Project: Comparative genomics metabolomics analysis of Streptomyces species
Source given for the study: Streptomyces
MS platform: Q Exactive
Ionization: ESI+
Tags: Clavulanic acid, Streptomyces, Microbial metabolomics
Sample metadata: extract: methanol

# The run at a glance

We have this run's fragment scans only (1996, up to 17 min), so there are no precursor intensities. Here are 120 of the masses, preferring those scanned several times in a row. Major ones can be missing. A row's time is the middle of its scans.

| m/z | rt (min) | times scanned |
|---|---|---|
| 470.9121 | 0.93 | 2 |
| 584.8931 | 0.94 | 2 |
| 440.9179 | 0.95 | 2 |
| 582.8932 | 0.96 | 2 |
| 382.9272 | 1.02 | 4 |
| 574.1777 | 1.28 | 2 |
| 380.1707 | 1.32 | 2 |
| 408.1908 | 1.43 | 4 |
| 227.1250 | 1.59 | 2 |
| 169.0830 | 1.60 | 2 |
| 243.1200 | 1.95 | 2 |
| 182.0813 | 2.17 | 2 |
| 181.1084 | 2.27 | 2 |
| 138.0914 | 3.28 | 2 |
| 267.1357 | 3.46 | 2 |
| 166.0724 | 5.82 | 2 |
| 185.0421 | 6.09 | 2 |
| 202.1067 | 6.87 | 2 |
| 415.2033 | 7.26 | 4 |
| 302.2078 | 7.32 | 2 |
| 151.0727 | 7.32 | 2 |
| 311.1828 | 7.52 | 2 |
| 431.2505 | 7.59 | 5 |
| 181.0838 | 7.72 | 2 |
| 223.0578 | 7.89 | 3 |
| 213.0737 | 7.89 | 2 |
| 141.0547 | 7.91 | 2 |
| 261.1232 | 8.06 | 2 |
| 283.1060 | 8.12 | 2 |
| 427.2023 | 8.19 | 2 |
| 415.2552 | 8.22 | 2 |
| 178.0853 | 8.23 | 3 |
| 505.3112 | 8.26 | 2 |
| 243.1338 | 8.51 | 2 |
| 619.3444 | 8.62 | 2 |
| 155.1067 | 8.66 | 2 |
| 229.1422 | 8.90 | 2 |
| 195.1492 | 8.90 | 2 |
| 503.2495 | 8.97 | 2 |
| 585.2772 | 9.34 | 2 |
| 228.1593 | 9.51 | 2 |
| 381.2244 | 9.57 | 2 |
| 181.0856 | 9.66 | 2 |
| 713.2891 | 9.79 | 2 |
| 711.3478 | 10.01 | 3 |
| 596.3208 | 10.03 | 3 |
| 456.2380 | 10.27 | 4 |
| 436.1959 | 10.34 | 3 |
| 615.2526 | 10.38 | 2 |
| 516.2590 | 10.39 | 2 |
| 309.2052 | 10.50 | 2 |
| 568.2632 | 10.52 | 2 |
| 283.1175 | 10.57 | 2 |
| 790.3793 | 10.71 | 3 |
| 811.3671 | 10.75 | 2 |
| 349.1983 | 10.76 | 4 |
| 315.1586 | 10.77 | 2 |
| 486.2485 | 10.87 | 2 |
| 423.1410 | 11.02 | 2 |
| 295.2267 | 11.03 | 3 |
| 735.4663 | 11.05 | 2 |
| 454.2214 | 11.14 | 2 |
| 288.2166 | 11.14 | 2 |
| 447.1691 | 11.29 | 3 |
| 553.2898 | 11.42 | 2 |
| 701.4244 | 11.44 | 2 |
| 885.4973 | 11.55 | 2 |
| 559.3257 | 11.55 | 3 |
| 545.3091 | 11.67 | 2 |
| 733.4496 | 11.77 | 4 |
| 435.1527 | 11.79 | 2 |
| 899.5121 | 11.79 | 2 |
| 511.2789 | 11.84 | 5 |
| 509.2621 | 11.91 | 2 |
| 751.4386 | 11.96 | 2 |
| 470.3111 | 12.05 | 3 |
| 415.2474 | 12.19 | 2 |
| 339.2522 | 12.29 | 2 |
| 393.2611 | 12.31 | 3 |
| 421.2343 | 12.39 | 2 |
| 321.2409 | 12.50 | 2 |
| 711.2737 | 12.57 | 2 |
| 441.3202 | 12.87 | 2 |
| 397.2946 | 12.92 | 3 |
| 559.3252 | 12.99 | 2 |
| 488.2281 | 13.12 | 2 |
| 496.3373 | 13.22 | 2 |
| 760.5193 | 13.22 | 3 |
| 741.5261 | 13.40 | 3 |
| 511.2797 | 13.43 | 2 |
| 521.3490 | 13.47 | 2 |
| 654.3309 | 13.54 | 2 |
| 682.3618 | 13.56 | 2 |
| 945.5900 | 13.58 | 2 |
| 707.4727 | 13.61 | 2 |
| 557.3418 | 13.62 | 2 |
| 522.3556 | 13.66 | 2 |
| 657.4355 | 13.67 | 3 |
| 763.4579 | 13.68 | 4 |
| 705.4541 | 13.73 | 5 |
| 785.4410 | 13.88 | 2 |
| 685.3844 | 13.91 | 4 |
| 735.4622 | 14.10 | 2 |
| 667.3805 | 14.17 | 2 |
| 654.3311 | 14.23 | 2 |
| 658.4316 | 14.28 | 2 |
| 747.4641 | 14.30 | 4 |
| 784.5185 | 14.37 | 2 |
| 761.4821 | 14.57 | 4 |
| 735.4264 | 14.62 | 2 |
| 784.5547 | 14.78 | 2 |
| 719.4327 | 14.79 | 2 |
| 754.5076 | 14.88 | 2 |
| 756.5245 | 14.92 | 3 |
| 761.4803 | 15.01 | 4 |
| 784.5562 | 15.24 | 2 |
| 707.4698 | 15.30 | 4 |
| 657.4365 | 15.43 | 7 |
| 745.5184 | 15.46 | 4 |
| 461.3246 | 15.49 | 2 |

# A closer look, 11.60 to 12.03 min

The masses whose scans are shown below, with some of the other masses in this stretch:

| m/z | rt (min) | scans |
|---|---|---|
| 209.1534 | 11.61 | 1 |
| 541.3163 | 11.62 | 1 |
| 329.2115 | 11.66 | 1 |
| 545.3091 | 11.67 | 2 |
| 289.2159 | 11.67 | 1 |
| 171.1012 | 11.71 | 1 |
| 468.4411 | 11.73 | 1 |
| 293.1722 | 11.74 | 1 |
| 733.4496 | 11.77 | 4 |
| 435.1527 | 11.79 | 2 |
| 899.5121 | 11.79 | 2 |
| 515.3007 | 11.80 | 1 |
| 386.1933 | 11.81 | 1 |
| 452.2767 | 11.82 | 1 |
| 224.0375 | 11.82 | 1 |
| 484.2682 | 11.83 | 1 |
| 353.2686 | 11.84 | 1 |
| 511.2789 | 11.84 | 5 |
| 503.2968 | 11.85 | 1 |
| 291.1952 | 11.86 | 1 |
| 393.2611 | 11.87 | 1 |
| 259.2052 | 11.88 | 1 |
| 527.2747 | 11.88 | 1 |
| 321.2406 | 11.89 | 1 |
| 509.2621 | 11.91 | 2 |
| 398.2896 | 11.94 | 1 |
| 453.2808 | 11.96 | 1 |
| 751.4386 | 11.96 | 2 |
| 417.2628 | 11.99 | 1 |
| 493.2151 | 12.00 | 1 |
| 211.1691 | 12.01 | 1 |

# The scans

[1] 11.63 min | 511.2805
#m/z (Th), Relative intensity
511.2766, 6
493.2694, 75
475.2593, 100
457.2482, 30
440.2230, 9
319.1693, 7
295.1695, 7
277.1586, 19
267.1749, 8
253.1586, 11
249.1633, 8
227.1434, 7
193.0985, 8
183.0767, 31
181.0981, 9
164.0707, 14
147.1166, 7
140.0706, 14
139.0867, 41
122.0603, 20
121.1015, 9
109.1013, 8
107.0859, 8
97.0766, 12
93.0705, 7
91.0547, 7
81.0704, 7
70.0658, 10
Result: Composition C29H39N2O6+; not identified further. Estimated probability 1.00.
Peak formulas, by exact mass:
  m/z 70.0658 C4H8N+
  m/z 81.0704 C6H9+
  m/z 91.0547 C7H7+
  m/z 93.0705 C7H9+
  m/z 97.0766 C5H9N2+
  m/z 107.0859 C8H11+
  m/z 109.1013 C8H13+
  m/z 121.1015 C9H13+
  m/z 122.0603 C7H8NO+
  m/z 139.0867 C7H11N2O+
  m/z 140.0706 C7H10NO2+
  m/z 147.1166 C11H15+
  m/z 164.0707 C9H10NO2+
  m/z 181.0981 C9H13N2O2+
  m/z 183.0767 C8H11N2O3+
  m/z 193.0985 C10H13N2O2+
  m/z 227.1434 C16H19O+
  m/z 249.1633 C19H21+
  m/z 253.1586 C18H21O+
  m/z 267.1749 C19H23O+
  m/z 277.1586 C20H21O+
  m/z 295.1695 C20H23O2+
  m/z 319.1693 C22H23O2+
  m/z 440.2230 C29H30NO3+
  m/z 457.2482 C29H33N2O3+ (3 H2O lost)
  m/z 475.2593 C29H35N2O4+ (2 H2O lost)
  m/z 493.2694 C29H37N2O5+ (H2O lost)
  m/z 511.2766 precursor

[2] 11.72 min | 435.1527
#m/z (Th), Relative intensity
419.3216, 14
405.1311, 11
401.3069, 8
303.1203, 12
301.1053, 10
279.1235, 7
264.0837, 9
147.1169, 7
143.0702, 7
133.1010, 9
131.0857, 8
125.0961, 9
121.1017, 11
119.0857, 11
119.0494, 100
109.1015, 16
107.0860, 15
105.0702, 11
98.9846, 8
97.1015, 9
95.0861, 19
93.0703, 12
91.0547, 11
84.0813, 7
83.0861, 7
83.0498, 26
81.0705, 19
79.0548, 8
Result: Fragments with one fitting formula: 147.1169 C11H15+, 143.0702 C7H11O3+, 133.1010 C10H13+, 131.0857 C10H11+, 125.0961 C8H13O+, 121.1017 C9H13+, 119.0857 C9H11+, 109.1015 C8H13+, 107.0860 C8H11+, 105.0702 C8H9+, 97.1015 C7H13+, 95.0861 C7H11+, 93.0703 C7H9+, 91.0547 C7H7+, 84.0813 C5H10N+, 83.0861 C6H11+, 83.0498 C5H7O+, 81.0705 C6H9+, 79.0548 C6H7+.

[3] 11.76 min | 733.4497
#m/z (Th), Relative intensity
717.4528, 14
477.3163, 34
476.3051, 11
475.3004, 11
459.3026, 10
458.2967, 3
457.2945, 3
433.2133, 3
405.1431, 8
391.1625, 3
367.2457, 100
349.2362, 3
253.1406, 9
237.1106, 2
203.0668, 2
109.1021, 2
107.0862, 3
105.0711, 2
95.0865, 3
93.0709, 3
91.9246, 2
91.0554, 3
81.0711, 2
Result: Likely formula C39H66O11 ([M+Na]+, ion C39H66NaO11+). A better scan would help confirm this. Estimated probability 0.84.
Peak formulas, by exact mass:
  m/z 253.1406 C12H22NaO4+
  m/z 367.2457 C19H36NaO5+

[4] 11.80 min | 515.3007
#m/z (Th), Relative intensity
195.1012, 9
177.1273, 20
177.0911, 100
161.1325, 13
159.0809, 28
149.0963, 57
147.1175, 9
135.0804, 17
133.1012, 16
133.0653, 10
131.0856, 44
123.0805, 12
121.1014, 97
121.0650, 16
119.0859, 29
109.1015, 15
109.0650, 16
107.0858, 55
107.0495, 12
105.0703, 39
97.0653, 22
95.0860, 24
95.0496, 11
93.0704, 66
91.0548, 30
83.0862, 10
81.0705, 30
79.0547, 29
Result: Likely formula C30H42O7 ([M+H]+, ion C30H43O7+). Estimated probability 0.71.
Peak formulas, by exact mass:
  m/z 79.0547 C6H7+
  m/z 81.0705 C6H9+
  m/z 83.0862 C6H11+
  m/z 91.0548 C7H7+
  m/z 93.0704 C7H9+
  m/z 95.0496 C6H7O+
  m/z 95.0860 C7H11+
  m/z 97.0653 C6H9O+
  m/z 105.0703 C8H9+
  m/z 107.0495 C7H7O+
  m/z 107.0858 C8H11+
  m/z 109.0650 C7H9O+
  m/z 109.1015 C8H13+
  m/z 119.0859 C9H11+
  m/z 121.0650 C8H9O+
  m/z 121.1014 C9H13+
  m/z 123.0805 C8H11O+
  m/z 131.0856 C10H11+
  m/z 133.0653 C9H9O+
  m/z 133.1012 C10H13+
  m/z 135.0804 C9H11O+
  m/z 147.1175 C11H15+
  m/z 149.0963 C10H13O+
  m/z 159.0809 C11H11O+
  m/z 161.1325 C12H17+
  m/z 177.0911 C11H13O2+
  m/z 177.1273 C12H17O+
  m/z 195.1012 C11H15O3+

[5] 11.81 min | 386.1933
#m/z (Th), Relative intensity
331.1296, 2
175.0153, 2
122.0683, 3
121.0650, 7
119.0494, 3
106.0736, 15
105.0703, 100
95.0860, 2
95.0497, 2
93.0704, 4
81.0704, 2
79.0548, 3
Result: Fragments with one fitting formula: 121.0650 C8H9O+, 105.0703 C8H9+.

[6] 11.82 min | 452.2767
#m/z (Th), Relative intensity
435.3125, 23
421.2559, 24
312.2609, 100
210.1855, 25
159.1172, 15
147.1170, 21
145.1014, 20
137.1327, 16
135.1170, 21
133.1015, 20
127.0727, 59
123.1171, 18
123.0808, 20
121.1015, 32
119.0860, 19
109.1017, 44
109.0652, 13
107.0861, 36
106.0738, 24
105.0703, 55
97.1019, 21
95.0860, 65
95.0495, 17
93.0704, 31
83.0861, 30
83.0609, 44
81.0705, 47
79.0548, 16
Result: Tentative composition C21H43NO7P+. Estimated probability 0.88. Likely class: Glycerophospholipids. A better scan would help confirm this.
Peak formulas, by exact mass:
  m/z 79.0548 C6H7+
  m/z 81.0705 C6H9+
  m/z 83.0861 C6H11+
  m/z 93.0704 C7H9+
  m/z 95.0495 C6H7O+
  m/z 95.0860 C7H11+
  m/z 97.1019 C7H13+
  m/z 105.0703 C8H9+
  m/z 107.0861 C8H11+
  m/z 109.0652 C7H9O+
  m/z 109.1017 C8H13+
  m/z 119.0860 C9H11+
  m/z 121.1015 C9H13+
  m/z 123.0808 C8H11O+
  m/z 123.1171 C9H15+
  m/z 133.1015 C10H13+
  m/z 135.1170 C10H15+
  m/z 137.1327 C10H17+
  m/z 145.1014 C11H13+
  m/z 147.1170 C11H15+
  m/z 159.1172 C12H15+
  m/z 210.1855 C13H24NO+

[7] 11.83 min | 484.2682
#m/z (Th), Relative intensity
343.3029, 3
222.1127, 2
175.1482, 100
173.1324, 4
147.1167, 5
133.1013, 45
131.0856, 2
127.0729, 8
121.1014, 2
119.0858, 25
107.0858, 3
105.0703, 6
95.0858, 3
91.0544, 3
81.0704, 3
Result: Fragments with one fitting formula: 133.1013 C10H13+, 119.0858 C9H11+, 105.0703 C8H9+. Formula candidates: C28H38NO6+ 0.21.

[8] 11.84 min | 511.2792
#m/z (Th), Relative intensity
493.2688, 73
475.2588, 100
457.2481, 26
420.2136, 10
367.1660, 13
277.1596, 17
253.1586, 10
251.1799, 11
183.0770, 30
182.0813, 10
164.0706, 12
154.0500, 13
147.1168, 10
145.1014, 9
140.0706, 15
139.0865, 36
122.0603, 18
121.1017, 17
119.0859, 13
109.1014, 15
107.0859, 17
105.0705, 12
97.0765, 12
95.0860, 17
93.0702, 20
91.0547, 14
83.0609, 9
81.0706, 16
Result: Likely formula C29H38N2O6 ([M+H]+, ion C29H39N2O6+). Estimated probability 0.96.
Peak formulas, by exact mass:
  m/z 81.0706 C6H9+
  m/z 83.0609 C4H7N2+
  m/z 91.0547 C7H7+
  m/z 93.0702 C7H9+
  m/z 95.0860 C7H11+
  m/z 97.0765 C5H9N2+
  m/z 105.0705 C8H9+
  m/z 107.0859 C8H11+
  m/z 109.1014 C8H13+
  m/z 119.0859 C9H11+
  m/z 121.1017 C9H13+
  m/z 122.0603 C7H8NO+
  m/z 139.0865 C7H11N2O+
  m/z 140.0706 C7H10NO2+
  m/z 145.1014 C11H13+
  m/z 147.1168 C11H15+
  m/z 154.0500 C7H8NO3+
  m/z 164.0706 C9H10NO2+
  m/z 182.0813 C9H12NO3+
  m/z 183.0770 C8H11N2O3+
  m/z 251.1799 C19H23+
  m/z 253.1586 C18H21O+
  m/z 277.1596 C20H21O+
  m/z 367.1660 C21H23N2O4+
  m/z 457.2481 C29H33N2O3+ (3 H2O lost)
  m/z 475.2588 C29H35N2O4+ (2 H2O lost)

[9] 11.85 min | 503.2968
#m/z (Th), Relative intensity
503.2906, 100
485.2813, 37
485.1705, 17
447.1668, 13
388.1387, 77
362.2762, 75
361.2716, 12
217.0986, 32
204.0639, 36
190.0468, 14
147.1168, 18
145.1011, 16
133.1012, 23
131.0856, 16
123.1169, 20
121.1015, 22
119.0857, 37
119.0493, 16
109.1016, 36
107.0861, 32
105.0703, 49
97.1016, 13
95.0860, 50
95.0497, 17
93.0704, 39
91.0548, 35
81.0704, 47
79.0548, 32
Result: Fragments with one fitting formula: 147.1168 C11H15+, 145.1011 C11H13+, 133.1012 C10H13+, 131.0856 C10H11+, 123.1169 C9H15+, 121.1015 C9H13+, 119.0857 C9H11+, 109.1016 C8H13+, 107.0861 C8H11+, 105.0703 C8H9+, 97.1016 C7H13+, 95.0860 C7H11+, 95.0497 C6H7O+, 93.0704 C7H9+, 91.0548 C7H7+, 81.0704 C6H9+, 79.0548 C6H7+.

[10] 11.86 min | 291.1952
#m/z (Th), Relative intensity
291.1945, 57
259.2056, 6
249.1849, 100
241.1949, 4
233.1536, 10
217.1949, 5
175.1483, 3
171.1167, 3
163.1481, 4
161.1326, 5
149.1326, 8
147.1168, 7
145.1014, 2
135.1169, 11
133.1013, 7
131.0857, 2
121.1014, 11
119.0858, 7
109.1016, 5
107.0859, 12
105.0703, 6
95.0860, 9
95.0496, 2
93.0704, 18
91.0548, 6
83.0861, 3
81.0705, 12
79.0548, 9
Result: Tentative composition C18H27O3+. A better scan would help confirm this. Estimated probability 0.90.
Peak formulas, by exact mass:
  m/z 79.0548 C6H7+
  m/z 81.0705 C6H9+
  m/z 91.0548 C7H7+
  m/z 93.0704 C7H9+
  m/z 95.0860 C7H11+
  m/z 105.0703 C8H9+
  m/z 107.0859 C8H11+
  m/z 109.1016 C8H13+
  m/z 119.0858 C9H11+
  m/z 121.1014 C9H13+
  m/z 133.1013 C10H13+
  m/z 135.1169 C10H15+
  m/z 147.1168 C11H15+
  m/z 149.1326 C11H17+
  m/z 161.1326 C12H17+
  m/z 217.1949 C16H25+ (C2H2O3 lost)
  m/z 233.1536 C15H21O2+ (C3H6O lost)
  m/z 249.1849 C16H25O2+ (C2H2O lost)
  m/z 291.1945 precursor

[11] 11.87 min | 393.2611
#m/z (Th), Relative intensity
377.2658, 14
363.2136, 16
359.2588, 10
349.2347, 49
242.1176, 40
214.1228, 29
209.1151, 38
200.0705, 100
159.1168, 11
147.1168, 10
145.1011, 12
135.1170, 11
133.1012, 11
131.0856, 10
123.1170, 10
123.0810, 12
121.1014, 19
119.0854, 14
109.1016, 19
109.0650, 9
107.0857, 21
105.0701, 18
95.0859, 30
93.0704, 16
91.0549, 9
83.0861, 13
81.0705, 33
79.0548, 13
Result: Likely formula C21H38O5 ([M+Na]+, ion C21H38NaO5+). A better scan would help confirm this. Estimated probability 0.71.
Peak formulas, by exact mass:
  m/z 79.0548 C6H7+
  m/z 81.0705 C6H9+
  m/z 83.0861 C6H11+
  m/z 91.0549 C7H7+
  m/z 93.0704 C7H9+
  m/z 95.0859 C7H11+
  m/z 105.0701 C8H9+
  m/z 107.0857 C8H11+
  m/z 109.0650 C7H9O+
  m/z 109.1016 C8H13+
  m/z 119.0854 C9H11+
  m/z 121.1014 C9H13+
  m/z 123.0810 C8H11O+
  m/z 123.1170 C9H15+
  m/z 131.0856 C10H11+
  m/z 133.1012 C10H13+
  m/z 135.1170 C10H15+
  m/z 145.1011 C11H13+
  m/z 147.1168 C11H15+
  m/z 159.1168 C12H15+
  m/z 209.1151 C10H18NaO3+
  m/z 349.2347 C19H34NaO4+ (C2H4O lost)

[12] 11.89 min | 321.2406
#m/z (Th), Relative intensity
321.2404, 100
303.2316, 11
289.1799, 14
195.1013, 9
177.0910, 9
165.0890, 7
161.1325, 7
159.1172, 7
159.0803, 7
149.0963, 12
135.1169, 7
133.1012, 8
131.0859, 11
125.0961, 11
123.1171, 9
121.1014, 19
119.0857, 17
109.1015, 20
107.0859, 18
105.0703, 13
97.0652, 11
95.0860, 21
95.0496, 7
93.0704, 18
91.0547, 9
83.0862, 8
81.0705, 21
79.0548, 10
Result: Mass differences fit H2O to 303.2316. Fragments with one fitting formula: 161.1325 C12H17+, 135.1169 C10H15+, 133.1012 C10H13+, 125.0961 C8H13O+, 123.1171 C9H15+, 121.1014 C9H13+, 119.0857 C9H11+, 109.1015 C8H13+, 107.0859 C8H11+, 105.0703 C8H9+, 97.0652 C6H9O+, 95.0860 C7H11+, 95.0496 C6H7O+, 93.0704 C7H9+, 91.0547 C7H7+, 83.0862 C6H11+, 81.0705 C6H9+, 79.0548 C6H7+.

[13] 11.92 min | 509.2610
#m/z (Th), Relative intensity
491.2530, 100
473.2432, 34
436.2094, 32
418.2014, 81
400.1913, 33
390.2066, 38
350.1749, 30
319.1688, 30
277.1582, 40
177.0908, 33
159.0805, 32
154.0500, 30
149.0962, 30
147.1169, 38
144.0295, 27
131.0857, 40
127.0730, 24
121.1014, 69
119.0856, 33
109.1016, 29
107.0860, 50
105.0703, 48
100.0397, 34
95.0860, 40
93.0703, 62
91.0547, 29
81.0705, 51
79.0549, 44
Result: Fragments with one fitting formula: 154.0500 C7H8NO3+, 149.0962 C10H13O+, 147.1169 C11H15+, 144.0295 C5H6NO4+, 131.0857 C10H11+, 121.1014 C9H13+, 119.0856 C9H11+, 109.1016 C8H13+, 107.0860 C8H11+, 105.0703 C8H9+, 100.0397 C4H6NO2+, 95.0860 C7H11+, 93.0703 C7H9+, 91.0547 C7H7+, 81.0705 C6H9+, 79.0549 C6H7+.

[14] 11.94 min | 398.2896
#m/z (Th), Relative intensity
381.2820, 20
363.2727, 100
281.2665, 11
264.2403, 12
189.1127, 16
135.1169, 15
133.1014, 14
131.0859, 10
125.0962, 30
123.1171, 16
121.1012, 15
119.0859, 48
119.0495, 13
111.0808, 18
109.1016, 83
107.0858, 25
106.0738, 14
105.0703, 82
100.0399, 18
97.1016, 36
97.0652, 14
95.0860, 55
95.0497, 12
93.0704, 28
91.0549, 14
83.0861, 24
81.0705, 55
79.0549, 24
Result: Tentative composition C22H40NO5+. A better scan would help confirm this. Estimated probability 0.84.
Peak formulas, by exact mass:
  m/z 79.0549 C6H7+
  m/z 81.0705 C6H9+
  m/z 83.0861 C6H11+
  m/z 91.0549 C7H7+
  m/z 93.0704 C7H9+
  m/z 95.0497 C6H7O+
  m/z 95.0860 C7H11+
  m/z 97.0652 C6H9O+
  m/z 97.1016 C7H13+
  m/z 105.0703 C8H9+
  m/z 107.0858 C8H11+
  m/z 109.1016 C8H13+
  m/z 111.0808 C7H11O+
  m/z 119.0495 C8H7O+
  m/z 119.0859 C9H11+
  m/z 121.1012 C9H13+
  m/z 123.1171 C9H15+
  m/z 125.0962 C8H13O+
  m/z 131.0859 C10H11+
  m/z 133.1014 C10H13+
  m/z 135.1169 C10H15+
  m/z 189.1127 C9H17O4+

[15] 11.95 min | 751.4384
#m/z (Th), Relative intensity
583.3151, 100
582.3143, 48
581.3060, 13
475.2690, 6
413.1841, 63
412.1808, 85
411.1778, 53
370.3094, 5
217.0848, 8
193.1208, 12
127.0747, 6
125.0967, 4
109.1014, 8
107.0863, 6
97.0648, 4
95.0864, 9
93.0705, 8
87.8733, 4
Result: Fragments with one fitting formula: 109.1014 C8H13+, 107.0863 C8H11+, 93.0705 C7H9+.

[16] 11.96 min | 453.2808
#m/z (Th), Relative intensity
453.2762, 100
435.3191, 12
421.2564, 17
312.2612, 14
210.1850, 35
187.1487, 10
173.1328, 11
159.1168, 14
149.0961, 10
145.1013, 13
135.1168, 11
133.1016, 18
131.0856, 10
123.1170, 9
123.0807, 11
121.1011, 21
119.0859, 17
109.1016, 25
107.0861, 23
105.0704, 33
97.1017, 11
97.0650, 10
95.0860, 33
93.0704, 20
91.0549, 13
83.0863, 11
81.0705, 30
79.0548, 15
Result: Mass differences fit CH4O to 421.2564. Fragments with one fitting formula: 173.1328 C13H17+, 159.1168 C12H15+, 149.0961 C10H13O+, 145.1013 C11H13+, 135.1168 C10H15+, 133.1016 C10H13+, 131.0856 C10H11+, 123.1170 C9H15+, 123.0807 C8H11O+, 121.1011 C9H13+, 119.0859 C9H11+, 109.1016 C8H13+, 107.0861 C8H11+, 105.0704 C8H9+, 97.1017 C7H13+, 97.0650 C6H9O+, 95.0860 C7H11+, 93.0704 C7H9+, 91.0549 C7H7+, 81.0705 C6H9+, 79.0548 C6H7+. Formula candidates: C20H41N2O9+ 0.39.

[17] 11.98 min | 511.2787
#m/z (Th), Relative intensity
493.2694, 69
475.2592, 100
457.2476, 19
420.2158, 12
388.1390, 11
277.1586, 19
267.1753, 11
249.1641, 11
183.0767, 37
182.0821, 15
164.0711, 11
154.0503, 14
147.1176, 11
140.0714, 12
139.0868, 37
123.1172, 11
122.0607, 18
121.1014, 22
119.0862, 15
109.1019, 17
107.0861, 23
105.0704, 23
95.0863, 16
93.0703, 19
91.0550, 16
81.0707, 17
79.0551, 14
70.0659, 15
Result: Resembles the [M+H]+ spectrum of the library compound (CC(=O)C1C(C)CC2C1C=CC1C3CC=CC(=O)NCCC(O)c4[nH]c(O)c(c4O)C(=O)C=CC3CC12, m/z 509.2646); the precursor differs by +H2. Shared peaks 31, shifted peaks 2. Likely C29H38N2O6, observed as [M+H]+. Reads as two more hydrogens (a reduced form). The link is tentative.
Peak formulas, by exact mass:
  m/z 70.0659 C4H8N+
  m/z 79.0551 C6H7+
  m/z 81.0707 C6H9+
  m/z 91.0550 C7H7+
  m/z 93.0703 C7H9+
  m/z 95.0863 C7H11+
  m/z 105.0704 C8H9+
  m/z 107.0861 C8H11+
  m/z 109.1019 C8H13+
  m/z 119.0862 C9H11+
  m/z 121.1014 C9H13+
  m/z 122.0607 C7H8NO+
  m/z 123.1172 C9H15+
  m/z 139.0868 C7H11N2O+
  m/z 140.0714 C7H10NO2+
  m/z 147.1176 C11H15+
  m/z 154.0503 C7H8NO3+
  m/z 164.0711 C9H10NO2+
  m/z 183.0767 C8H11N2O3+
  m/z 267.1753 C19H23O+
  m/z 277.1586 C20H21O+
  m/z 457.2476 C26H35NO6+•
  m/z 475.2592 C29H35N2O4+ (2 H2O lost)
  m/z 493.2694 C29H37N2O5+ (H2O lost)

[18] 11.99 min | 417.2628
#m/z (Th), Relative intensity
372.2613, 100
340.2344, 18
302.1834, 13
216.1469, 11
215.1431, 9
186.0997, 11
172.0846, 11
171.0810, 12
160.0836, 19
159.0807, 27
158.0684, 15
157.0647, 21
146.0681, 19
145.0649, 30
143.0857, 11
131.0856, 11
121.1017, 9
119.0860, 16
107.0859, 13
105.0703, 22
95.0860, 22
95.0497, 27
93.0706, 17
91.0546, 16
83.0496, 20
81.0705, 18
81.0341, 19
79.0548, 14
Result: Fragments with one fitting formula: 157.0647 C11H9O+, 143.0857 C11H11+, 131.0856 C10H11+, 121.1017 C9H13+, 119.0860 C9H11+, 107.0859 C8H11+, 105.0703 C8H9+, 95.0860 C7H11+, 95.0497 C6H7O+, 93.0706 C7H9+, 91.0546 C7H7+, 83.0496 C5H7O+, 81.0705 C6H9+, 81.0341 C5H5O+, 79.0548 C6H7+.

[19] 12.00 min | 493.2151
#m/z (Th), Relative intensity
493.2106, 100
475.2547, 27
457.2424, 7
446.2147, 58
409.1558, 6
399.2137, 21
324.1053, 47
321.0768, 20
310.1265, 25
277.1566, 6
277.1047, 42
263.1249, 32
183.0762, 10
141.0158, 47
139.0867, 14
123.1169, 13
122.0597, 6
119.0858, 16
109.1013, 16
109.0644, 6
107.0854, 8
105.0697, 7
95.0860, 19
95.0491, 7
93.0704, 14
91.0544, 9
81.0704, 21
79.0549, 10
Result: Fragments with one fitting formula: 139.0867 C7H11N2O+, 123.1169 C9H15+, 119.0858 C9H11+, 109.1013 C8H13+, 107.0854 C8H11+, 105.0697 C8H9+, 95.0860 C7H11+, 95.0491 C6H7O+, 93.0704 C7H9+, 91.0544 C7H7+, 81.0704 C6H9+, 79.0549 C6H7+.

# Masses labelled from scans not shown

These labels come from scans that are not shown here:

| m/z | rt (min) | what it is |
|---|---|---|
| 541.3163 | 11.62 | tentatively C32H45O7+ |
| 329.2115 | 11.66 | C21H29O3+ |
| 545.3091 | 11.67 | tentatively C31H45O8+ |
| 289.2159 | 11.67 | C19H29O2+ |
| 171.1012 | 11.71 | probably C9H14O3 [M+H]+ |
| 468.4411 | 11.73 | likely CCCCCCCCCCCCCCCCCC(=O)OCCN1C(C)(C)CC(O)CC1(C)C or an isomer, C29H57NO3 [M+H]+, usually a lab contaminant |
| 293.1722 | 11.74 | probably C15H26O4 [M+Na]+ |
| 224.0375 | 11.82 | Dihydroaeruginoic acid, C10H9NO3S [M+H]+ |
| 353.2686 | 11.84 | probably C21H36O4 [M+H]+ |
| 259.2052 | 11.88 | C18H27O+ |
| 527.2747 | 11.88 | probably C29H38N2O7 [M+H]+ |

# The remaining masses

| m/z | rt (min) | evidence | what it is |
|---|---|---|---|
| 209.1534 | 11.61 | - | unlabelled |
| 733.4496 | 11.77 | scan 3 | probably C39H66O11 [M+Na]+ |
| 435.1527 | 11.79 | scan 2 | unlabelled |
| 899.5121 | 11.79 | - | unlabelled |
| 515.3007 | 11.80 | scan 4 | probably C30H42O7 [M+H]+ |
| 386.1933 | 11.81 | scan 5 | unlabelled |
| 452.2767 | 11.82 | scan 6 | tentatively C21H43NO7P+ |
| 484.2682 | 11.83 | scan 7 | unlabelled |
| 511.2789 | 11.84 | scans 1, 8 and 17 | probably C29H38N2O6 [M+H]+ |
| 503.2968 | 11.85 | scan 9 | unlabelled |
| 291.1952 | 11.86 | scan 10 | tentatively C18H27O3+ |
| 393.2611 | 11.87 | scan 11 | probably C21H38O5 [M+Na]+ |
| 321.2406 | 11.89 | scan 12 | unlabelled |
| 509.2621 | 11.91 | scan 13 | unlabelled |
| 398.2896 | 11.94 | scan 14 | tentatively C22H40NO5+ |
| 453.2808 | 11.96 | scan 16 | unlabelled |
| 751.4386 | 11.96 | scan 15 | unlabelled |
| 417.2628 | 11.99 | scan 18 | unlabelled |
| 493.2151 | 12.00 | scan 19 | unlabelled |
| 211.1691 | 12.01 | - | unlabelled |